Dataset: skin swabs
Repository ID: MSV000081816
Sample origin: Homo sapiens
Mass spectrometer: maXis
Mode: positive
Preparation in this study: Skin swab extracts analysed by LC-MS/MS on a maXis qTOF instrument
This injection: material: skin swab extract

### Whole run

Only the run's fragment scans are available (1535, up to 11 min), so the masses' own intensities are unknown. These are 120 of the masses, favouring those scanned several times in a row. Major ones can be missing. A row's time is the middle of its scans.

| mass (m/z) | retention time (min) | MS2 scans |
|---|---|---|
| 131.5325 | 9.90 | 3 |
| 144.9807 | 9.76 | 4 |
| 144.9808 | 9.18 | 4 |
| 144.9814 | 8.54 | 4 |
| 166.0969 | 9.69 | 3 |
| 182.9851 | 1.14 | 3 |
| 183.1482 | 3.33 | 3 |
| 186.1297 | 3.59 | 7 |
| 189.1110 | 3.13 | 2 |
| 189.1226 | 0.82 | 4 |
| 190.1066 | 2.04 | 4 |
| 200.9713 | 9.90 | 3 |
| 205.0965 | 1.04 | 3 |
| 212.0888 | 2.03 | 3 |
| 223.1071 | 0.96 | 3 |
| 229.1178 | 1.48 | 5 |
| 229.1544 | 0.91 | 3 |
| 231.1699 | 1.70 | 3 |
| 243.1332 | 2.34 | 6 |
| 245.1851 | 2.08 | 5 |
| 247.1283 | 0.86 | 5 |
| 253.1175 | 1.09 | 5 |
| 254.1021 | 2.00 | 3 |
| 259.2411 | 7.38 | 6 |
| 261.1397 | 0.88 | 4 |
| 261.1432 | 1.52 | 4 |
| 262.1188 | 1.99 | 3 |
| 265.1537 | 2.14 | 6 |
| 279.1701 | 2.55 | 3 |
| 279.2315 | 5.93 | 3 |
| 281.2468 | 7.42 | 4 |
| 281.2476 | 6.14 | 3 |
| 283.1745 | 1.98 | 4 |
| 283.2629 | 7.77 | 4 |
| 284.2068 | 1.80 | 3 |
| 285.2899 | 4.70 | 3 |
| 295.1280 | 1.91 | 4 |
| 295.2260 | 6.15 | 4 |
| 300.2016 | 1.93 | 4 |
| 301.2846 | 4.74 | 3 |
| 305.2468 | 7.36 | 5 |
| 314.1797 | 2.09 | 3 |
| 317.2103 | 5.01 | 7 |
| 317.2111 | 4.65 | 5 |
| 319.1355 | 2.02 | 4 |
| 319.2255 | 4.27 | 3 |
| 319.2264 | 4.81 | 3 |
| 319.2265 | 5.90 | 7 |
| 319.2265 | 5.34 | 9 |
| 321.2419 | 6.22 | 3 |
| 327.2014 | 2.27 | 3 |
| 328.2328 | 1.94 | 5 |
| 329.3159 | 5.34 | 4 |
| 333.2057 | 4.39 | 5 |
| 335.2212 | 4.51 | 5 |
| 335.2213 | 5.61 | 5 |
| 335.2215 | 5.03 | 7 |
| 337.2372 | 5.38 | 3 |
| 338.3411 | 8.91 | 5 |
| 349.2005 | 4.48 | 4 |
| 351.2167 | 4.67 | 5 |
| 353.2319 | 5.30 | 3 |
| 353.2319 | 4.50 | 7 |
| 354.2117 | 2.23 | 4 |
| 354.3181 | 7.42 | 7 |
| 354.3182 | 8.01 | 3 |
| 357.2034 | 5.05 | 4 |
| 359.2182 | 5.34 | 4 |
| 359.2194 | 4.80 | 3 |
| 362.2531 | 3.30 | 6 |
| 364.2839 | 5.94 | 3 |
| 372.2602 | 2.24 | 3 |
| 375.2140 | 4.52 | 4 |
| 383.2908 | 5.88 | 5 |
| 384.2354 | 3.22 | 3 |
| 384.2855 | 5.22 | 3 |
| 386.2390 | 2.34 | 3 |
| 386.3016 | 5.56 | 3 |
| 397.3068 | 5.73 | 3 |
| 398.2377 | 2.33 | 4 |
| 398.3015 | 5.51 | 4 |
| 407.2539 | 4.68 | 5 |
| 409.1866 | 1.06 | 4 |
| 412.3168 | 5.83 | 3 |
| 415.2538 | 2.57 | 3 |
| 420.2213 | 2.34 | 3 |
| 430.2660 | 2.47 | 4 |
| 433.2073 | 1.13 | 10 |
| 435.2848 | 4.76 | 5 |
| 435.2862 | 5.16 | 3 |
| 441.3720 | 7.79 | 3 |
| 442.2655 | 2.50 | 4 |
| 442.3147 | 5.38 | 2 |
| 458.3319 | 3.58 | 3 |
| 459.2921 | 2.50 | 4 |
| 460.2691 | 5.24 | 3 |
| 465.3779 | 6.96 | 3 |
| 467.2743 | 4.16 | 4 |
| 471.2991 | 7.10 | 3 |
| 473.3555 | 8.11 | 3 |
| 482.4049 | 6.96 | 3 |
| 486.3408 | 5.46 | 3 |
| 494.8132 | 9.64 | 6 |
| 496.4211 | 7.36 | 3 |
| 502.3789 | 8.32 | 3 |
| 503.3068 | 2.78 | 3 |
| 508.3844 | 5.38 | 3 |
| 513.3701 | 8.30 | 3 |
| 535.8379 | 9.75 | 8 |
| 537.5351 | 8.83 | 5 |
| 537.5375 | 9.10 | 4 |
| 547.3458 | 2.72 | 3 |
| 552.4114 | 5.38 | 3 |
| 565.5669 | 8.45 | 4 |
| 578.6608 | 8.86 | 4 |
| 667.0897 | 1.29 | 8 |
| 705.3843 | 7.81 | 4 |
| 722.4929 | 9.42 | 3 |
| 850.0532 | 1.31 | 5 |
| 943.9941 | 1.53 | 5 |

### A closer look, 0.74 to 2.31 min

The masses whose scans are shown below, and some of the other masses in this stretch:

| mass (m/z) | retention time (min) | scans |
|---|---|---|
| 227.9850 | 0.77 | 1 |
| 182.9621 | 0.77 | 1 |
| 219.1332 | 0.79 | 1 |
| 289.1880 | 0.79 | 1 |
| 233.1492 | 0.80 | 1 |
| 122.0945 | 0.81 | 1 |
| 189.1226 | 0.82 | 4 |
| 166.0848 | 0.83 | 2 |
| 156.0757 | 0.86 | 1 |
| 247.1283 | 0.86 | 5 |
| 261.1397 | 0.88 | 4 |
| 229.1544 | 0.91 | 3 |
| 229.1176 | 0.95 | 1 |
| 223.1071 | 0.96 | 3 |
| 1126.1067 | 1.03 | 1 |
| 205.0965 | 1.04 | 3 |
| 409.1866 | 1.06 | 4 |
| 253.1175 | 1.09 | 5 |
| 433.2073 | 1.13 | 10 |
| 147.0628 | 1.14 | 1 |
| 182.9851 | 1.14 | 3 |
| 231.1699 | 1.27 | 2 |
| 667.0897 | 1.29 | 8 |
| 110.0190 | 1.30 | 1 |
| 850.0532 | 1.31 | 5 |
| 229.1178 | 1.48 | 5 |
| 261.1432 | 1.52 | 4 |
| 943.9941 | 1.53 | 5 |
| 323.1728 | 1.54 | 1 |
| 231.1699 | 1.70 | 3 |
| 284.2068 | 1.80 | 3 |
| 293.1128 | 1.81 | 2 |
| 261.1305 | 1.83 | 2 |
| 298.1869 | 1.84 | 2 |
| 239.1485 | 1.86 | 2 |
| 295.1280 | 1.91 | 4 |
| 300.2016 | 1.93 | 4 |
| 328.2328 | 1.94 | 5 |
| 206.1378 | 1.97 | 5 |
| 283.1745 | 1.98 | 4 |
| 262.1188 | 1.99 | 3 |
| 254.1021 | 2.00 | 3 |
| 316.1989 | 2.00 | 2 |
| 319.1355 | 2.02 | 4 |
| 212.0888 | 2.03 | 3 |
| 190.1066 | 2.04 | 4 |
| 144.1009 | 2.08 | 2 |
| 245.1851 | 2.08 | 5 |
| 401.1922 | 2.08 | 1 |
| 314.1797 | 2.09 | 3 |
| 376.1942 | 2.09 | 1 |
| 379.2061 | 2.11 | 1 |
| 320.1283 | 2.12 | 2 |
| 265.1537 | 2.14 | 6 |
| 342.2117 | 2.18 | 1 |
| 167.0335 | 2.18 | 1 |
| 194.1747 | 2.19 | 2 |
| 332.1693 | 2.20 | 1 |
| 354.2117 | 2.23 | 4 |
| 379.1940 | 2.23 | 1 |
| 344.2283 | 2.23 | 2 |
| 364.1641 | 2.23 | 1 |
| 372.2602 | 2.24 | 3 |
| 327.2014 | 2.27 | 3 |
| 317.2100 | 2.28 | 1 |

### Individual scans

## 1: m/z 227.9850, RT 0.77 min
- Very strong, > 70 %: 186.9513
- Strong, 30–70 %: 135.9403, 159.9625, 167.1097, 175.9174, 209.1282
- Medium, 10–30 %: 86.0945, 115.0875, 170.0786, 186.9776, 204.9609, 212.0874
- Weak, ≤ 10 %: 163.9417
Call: No confident formula. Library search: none.

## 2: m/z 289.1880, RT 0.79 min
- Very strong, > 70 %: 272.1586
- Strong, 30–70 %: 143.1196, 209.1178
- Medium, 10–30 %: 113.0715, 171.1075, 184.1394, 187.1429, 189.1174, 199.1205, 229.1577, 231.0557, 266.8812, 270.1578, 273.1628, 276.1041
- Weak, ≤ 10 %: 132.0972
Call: Small ions: 143.1196 C7H15N2O+, 113.0715 C5H9N2O+. Candidate ion formulas, none certain: C12H25N4O4+, score 0.16. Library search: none.

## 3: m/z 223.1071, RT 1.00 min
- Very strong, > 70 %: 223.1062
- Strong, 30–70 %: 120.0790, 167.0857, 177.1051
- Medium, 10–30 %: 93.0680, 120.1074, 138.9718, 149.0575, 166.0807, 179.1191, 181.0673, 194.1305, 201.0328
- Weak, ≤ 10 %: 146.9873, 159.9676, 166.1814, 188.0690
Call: Ion C11H15N2O3+, likely [M+H]+ of C11H14N2O3; structure open.

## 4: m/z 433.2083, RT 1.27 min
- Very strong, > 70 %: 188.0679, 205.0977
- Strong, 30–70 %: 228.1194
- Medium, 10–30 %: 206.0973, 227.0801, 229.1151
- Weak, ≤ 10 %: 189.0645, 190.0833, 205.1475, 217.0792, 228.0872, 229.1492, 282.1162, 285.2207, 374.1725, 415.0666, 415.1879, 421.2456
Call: Candidate ion formulas, none certain: C21H29N4O6+, score 0.08. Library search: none.

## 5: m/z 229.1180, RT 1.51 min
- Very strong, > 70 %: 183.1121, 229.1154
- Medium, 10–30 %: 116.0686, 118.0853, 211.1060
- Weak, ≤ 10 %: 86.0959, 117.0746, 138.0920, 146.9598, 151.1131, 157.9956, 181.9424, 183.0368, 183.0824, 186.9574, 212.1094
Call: Composition C10H17N2O4+; not identified further. Class: Carboxylic acids and derivatives.
Fragment ions: 229.1154 C10H17N2O4+ (precursor); 211.1060 C10H15N2O3+; 183.1121 C9H15N2O2+; 118.0853 C5H12NO2+; 116.0686 C5H10NO2+; 86.0959 C5H12N+

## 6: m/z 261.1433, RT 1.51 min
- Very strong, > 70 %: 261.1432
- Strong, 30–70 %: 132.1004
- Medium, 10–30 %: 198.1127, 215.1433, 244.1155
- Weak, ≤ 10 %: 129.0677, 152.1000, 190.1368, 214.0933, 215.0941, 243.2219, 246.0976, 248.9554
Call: Ion C11H21N2O5+, likely [M+H]+ of C11H20N2O5; structure open. Class: Carboxylic acids and derivatives.
Fragment ions: 261.1432 C11H21N2O5+ (precursor); 244.1155 C11H18NO5+; 198.1127 C10H16NO3+; 132.1004 C6H14NO2+
Chance of each structure for C11H20N2O5 [M+H]+: gamma-Glu-Ile, CCC(C)C(NC(=O)CCC(N)C(=O)O)C(=O)O (0.35); 2-[[(4S)-4-amino-4-carboxybutanoyl]amino]hexanoic acid, CCCCC(NC(=O)CCC(N)C(=O)O)C(=O)O (0.16); gamma-Glutamylleucine, CC(C)CC(NC(=O)CCC(N)C(=O)O)C(=O)O (0.15); Glu-Leu, CC(C)CC(NC(=O)C(N)CCC(=O)O)C(=O)O (0.08); something else (0.26)

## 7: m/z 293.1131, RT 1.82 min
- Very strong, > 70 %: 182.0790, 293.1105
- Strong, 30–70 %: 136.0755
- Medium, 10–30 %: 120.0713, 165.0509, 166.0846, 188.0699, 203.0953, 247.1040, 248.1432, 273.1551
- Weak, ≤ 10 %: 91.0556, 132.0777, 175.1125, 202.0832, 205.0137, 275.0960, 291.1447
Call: Composition C14H17N2O5+; not identified further. Class: Carboxylic acids and derivatives.
Fragment ions: 188.0699 C11H10NO2+; 182.0790 C9H12NO3+; 175.1125 C12H15O+; 166.0846 C9H12NO2+; 165.0509 C4H9N2O5+; 136.0755 C8H10NO+; 91.0556 C7H7+
Chance of each structure for C14H18N2O6 [M+H-H2O]+: Glutamyltyrosine, NC(CCC(=O)NC(Cc1ccc(O)cc1)C(=O)O)C(=O)O (0.27); alpha-Glutamyl-Tyrosine, NC(CCC(=O)O)C(=O)NC(Cc1ccc(O)cc1)C(=O)O (0.15); something else (0.58)

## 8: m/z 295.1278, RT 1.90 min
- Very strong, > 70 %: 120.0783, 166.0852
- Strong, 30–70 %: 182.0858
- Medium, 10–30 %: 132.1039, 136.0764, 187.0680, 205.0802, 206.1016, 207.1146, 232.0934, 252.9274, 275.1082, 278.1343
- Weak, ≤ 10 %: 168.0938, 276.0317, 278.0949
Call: [M+H]+ of C14H18N2O5: Glutamylphenylalanine, NC(CCC(=O)NC(Cc1ccccc1)C(=O)O)C(=O)O, or an isomer much like it.
Fragment ions: 207.1146 C11H15N2O2+; 206.1016 C8H16NO5+; 205.0802 C7H13N2O5+; 166.0852 C9H12NO2+; 136.0764 C8H10NO+
Chance of each structure for C14H18N2O5 [M+H]+: Glutamylphenylalanine, NC(CCC(=O)NC(Cc1ccccc1)C(=O)O)C(=O)O (0.43); something else (0.57)

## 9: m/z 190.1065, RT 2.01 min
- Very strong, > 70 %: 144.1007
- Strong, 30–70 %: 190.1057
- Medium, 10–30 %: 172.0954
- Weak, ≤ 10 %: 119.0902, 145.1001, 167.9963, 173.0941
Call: Composition C8H16NO4+; not identified further. Class: Carboxylic acids and derivatives.
Fragment ions: 190.1057 C8H16NO4+ (precursor); 172.0954 C8H14NO3+; 144.1007 C7H14NO2+

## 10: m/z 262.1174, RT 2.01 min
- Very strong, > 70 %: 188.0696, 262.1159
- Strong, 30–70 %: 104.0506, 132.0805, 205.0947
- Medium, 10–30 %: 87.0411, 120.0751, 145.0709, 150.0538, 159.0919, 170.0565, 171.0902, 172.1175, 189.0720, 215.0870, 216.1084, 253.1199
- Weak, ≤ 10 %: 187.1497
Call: [M+H]+ of C13H15N3O3; probably Glycyl-tryptophan, NCC(=O)NC(Cc1c[nH]c2ccccc12)C(=O)O or a near isomer.
Fragment ions: 262.1159 C13H16N3O3+ (precursor); 205.0947 C11H13N2O2+; 188.0696 C11H10NO2+; 171.0902 C11H11N2+; 170.0565 C6H8N3O3+; 159.0919 C10H11N2+; 150.0538 C8H8NO2+; 132.0805 C9H10N+; 120.0751 C3H10N3O2+; 104.0506 C7H6N+

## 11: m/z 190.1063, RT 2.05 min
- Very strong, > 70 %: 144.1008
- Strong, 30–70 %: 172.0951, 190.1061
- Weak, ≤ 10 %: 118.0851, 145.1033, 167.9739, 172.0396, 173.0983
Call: Composition C8H16NO4+; not identified further. Class: Carboxylic acids and derivatives.
Fragment ions: 190.1061 C8H16NO4+ (precursor); 172.0951 C8H14NO3+; 144.1008 C7H14NO2+

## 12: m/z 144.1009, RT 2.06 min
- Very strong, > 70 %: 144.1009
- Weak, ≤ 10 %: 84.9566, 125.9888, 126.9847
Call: Best ion formula, uncertain: C7H14NO2+.

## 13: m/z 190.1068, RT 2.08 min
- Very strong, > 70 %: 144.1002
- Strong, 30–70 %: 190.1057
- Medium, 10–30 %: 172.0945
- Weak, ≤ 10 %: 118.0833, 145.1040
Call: Composition C8H16NO4+; not identified further. Class: Carboxylic acids and derivatives.
Fragment ions: 190.1057 C8H16NO4+ (precursor); 144.1002 C7H14NO2+

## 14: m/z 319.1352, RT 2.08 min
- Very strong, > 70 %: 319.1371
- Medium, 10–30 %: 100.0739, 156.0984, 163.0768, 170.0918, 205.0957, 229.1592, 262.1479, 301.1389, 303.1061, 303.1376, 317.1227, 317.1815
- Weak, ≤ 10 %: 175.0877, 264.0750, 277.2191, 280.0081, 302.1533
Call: Best ion formula, uncertain: C12H24NaO8+. Another ion of the same compound would help confirm this.

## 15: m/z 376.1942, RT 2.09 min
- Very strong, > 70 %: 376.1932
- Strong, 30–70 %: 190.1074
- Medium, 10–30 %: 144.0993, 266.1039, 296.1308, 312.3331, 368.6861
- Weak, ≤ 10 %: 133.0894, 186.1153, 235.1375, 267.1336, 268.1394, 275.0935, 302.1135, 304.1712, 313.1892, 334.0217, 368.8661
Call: Best ion formula, uncertain: C15H31NNaO8+. Another ion of the same compound would help confirm this.

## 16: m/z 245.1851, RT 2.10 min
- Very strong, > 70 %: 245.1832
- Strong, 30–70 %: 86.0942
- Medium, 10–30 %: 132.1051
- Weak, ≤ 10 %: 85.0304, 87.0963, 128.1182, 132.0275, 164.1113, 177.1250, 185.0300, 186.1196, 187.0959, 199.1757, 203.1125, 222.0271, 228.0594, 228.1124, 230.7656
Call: Composition C12H25N2O3+; not identified further. A better scan would help confirm this.

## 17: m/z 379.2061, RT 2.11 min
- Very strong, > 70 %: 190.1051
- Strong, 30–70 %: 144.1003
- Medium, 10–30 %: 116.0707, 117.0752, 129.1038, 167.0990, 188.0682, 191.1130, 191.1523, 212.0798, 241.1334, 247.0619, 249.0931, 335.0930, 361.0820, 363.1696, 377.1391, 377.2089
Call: The ion at 190.1051 would be the monomer if this is a proton-bound dimer. Small ions: 129.1038 C6H13N2O+, 116.0707 C5H10NO2+. No confident formula. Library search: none.

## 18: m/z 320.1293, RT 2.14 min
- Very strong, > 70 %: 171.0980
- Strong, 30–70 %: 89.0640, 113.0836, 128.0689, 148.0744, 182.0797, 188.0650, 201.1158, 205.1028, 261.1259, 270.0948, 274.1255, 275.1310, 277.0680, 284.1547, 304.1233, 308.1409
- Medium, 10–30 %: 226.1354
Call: Neutral losses: HCl to 284.1547, CH2O2 to 274.1255. No confident formula. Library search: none.

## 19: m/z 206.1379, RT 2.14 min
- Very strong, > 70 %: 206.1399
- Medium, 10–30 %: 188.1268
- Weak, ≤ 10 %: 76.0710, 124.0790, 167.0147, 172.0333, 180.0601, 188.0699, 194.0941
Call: Tentatively Dexpanthenol, CC(C)(CO)C(O)C(=O)NCCCO (C9H19NO4, [M+H]+).

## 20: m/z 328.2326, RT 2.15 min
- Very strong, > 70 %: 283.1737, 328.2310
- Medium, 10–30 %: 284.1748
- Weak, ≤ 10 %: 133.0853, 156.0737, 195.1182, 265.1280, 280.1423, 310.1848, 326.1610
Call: Tentatively CCOCCOCCOCCOCCOCCOCCO (C14H30O7, [M+NH4]+). Class: Organooxygen compounds. A better scan would help confirm this.
Fragment ions: 328.2310 C14H34NO7+ (precursor); 283.1737 C12H27O7+; 133.0853 C6H13O3+
Chance of each structure for C14H30O7 [M+NH4]+: CCOCCOCCOCCOCCOCCOCCO (0.57); something else (0.43)

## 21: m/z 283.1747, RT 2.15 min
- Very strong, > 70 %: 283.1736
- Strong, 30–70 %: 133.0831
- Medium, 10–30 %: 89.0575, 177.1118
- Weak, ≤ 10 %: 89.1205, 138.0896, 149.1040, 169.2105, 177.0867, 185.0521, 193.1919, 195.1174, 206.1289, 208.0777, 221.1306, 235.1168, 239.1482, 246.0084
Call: Composition C12H27O7+; not identified further. A better scan would help confirm this.

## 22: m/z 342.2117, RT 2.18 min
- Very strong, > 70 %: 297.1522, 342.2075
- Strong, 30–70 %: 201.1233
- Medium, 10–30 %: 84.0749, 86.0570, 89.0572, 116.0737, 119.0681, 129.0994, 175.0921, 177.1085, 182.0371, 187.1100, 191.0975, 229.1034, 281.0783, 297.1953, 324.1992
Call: Neutral losses: H2O to 324.1992, C2H7N to 297.1522. No confident formula. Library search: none.

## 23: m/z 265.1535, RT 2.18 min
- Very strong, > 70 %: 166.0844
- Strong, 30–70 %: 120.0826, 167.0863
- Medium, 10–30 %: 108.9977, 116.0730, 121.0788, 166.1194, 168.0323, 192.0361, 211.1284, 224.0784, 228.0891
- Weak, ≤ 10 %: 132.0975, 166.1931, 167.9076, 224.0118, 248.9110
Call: Composition C14H21N2O3+; not identified further. A better scan would help confirm this.

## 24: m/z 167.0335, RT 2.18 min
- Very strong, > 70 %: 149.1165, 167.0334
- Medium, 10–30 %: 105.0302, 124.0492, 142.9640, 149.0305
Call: Best ion formula, uncertain: C8H7O4+. A better scan would help confirm this. Much of the strong signal is not assigned to this ion.

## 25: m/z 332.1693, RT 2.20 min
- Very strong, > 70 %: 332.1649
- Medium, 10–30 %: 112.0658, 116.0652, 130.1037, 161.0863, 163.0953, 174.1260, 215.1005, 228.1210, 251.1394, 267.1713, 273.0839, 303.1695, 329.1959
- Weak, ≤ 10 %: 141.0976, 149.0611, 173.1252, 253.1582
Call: Best ion formula, uncertain: C13H27NNaO7+. Another ion of the same compound would help confirm this.

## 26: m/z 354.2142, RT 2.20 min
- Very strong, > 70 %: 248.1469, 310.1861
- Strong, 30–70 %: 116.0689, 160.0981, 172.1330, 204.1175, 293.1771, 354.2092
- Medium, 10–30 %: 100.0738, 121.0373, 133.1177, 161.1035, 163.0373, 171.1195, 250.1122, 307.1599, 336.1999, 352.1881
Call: Ion C15H32NO8+, likely [M+H]+ of C15H31NO8; structure open. A better scan would help confirm this.
Fragment ions: 354.2092 C15H32NO8+ (precursor); 336.1999 C15H30NO7+; 310.1861 C13H28NO7+; 248.1469 C11H22NO5+; 172.1330 C9H18NO2+; 163.0373 C9H7O3+; 160.0981 C7H14NO3+; 116.0689 C5H10NO2+; 100.0738 C5H10NO+

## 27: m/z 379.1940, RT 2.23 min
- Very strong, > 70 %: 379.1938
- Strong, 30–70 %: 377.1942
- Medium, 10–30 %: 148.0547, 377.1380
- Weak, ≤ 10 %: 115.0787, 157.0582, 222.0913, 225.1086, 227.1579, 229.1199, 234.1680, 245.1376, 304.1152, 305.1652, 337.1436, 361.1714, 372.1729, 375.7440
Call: Composition C15H32NaO9+; not identified further. Another ion of the same compound would help confirm this.

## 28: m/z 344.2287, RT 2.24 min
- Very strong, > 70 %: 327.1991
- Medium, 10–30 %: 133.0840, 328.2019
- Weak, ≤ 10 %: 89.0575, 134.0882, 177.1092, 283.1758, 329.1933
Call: [M+NH4]+ of C14H30O8: heptaethylene glycol, OCCOCCOCCOCCOCCOCCOCCO. Class: Organooxygen compounds.
Fragment ions: 327.1991 C14H31O8+; 133.0840 C6H13O3+ (*CCOCCOCCO)
Chance of each structure for C14H30O8 [M+NH4]+: heptaethylene glycol, OCCOCCOCCOCCOCCOCCOCCO (0.97); something else (0.03)

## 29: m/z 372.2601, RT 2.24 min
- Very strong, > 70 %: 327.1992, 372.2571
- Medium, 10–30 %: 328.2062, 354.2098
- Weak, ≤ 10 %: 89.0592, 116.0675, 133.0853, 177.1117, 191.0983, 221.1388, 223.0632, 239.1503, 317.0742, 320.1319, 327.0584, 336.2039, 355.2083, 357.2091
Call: Neutral losses: C2H7N to 327.1992. Small ions: 89.0592 C4H9O2+. No confident formula. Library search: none.

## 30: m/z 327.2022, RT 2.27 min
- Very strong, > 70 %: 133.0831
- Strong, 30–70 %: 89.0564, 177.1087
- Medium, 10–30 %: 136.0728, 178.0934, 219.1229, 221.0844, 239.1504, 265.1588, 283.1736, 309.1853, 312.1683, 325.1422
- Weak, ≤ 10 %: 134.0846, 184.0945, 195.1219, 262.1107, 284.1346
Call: Comes out with scan 28, and together they fit one molecule, C14H30O8, as [M+NH4]+ there and [M+H]+ here. That would make the ion C14H31O8+.

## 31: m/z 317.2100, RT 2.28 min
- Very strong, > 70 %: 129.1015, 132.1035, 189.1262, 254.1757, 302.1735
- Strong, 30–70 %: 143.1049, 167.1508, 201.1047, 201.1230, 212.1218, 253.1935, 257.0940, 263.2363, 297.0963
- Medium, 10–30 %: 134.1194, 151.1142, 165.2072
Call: Neutral losses: CH2O2 + H2O to 253.1935. Small ions: 132.1035 C6H14NO2+. No confident formula. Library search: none.

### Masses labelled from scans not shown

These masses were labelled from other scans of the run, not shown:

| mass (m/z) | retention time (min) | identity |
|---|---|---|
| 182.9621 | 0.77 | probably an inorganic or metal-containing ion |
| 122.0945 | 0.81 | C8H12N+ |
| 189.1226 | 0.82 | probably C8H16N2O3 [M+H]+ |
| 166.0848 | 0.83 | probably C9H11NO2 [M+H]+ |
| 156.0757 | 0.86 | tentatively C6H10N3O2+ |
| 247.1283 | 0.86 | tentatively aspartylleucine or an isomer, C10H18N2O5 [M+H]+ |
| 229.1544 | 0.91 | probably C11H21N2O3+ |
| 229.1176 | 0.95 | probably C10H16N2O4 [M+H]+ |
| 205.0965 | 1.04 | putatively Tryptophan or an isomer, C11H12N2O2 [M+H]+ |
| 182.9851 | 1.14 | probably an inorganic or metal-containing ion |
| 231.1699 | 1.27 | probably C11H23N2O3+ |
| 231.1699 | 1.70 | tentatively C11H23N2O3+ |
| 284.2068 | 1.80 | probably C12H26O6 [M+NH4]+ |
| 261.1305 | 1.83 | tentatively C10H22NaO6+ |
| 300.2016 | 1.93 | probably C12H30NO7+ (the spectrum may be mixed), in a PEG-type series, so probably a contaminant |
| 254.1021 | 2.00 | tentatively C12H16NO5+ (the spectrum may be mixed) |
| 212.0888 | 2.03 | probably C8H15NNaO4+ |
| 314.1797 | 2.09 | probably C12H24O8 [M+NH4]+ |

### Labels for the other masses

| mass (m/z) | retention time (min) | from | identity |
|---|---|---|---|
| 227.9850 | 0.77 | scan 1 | no label |
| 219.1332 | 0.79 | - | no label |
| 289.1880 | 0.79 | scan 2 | no label |
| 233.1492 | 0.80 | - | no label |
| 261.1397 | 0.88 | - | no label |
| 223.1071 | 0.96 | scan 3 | probably C11H14N2O3 [M+H]+ |
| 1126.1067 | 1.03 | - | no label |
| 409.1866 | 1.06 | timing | probably [2M+H]+ of the molecule that gives 205.0965 (putatively Tryptophan or an isomer) |
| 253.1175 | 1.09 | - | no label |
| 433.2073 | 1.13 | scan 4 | no label |
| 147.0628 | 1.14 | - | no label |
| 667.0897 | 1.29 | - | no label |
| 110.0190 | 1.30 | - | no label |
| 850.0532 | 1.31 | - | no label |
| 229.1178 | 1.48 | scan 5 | C10H17N2O4+ |
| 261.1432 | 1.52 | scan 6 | probably C11H20N2O5 [M+H]+ |
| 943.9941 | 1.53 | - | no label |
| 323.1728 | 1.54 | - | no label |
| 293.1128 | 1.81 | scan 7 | C14H17N2O5+ |
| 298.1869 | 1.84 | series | probably a PEG-type polymer or detergent, one of a series with steps of C2H4O |
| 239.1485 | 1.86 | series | probably a PEG-type polymer or detergent, one of a series with steps of C2H4O |
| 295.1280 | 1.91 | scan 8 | Glutamylphenylalanine or an isomer, C14H18N2O5 [M+H]+ |
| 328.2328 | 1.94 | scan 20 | tentatively CCOCCOCCOCCOCCOCCOCCO, C14H30O7 [M+NH4]+, usually a lab contaminant |
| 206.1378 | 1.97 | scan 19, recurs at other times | tentatively Dexpanthenol, C9H19NO4 [M+H]+ (perhaps background, or a peak's tail) |
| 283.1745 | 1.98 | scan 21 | probably C12H27O7+, in a PEG-type series, so probably a contaminant |
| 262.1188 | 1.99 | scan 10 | likely Glycyl-tryptophan or an isomer, C13H15N3O3 [M+H]+ |
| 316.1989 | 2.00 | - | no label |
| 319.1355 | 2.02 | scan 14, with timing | probably [M+Na]+ of the molecule that gives 314.1797 (C12H24O8) |
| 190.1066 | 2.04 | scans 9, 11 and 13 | C8H16NO4+ |
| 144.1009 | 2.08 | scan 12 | tentatively C7H14NO2+ |
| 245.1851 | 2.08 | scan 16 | probably C12H25N2O3+ |
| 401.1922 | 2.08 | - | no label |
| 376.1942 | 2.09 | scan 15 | tentatively C15H31NNaO8+, in a PEG-type series, so probably a contaminant |
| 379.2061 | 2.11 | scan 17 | no label |
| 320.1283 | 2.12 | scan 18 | no label |
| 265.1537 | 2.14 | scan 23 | probably C14H21N2O3+ |
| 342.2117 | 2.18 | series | probably a PEG-type polymer or detergent, one of a series with steps of C2H4O |
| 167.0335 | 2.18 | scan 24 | tentatively C8H7O4+ (the spectrum may be mixed) |
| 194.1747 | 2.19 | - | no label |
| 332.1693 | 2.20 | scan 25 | tentatively C13H27NNaO7+, in a PEG-type series, so probably a contaminant |
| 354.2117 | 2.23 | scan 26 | probably C15H31NO8 [M+H]+, in a PEG-type series, so probably a contaminant |
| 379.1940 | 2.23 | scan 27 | probably C15H32NaO9+ |
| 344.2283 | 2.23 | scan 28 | heptaethylene glycol, C14H30O8 [M+NH4]+, usually a lab contaminant |
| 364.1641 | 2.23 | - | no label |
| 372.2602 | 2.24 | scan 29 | no label |
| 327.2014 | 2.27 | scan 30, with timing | probably [M+H]+ of the molecule that gives 344.2283 (heptaethylene glycol), usually a lab contaminant |
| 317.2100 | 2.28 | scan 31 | no label |

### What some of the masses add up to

- At 1.04 min, 2 masses probably come from one molecule, putatively Tryptophan or an isomer (C11H12N2O2): 205.0965 [M+H]+ and 409.1866 [2M+H]+.
- At 2.09 min, 2 masses probably come from one molecule, C12H24O8: 314.1797 [M+NH4]+ and 319.1355 [M+Na]+.
- At 2.23 min, 2 masses probably come from one molecule, heptaethylene glycol (C14H30O8), usually a lab contaminant: 344.2283 [M+NH4]+ and 327.2014 [M+H]+.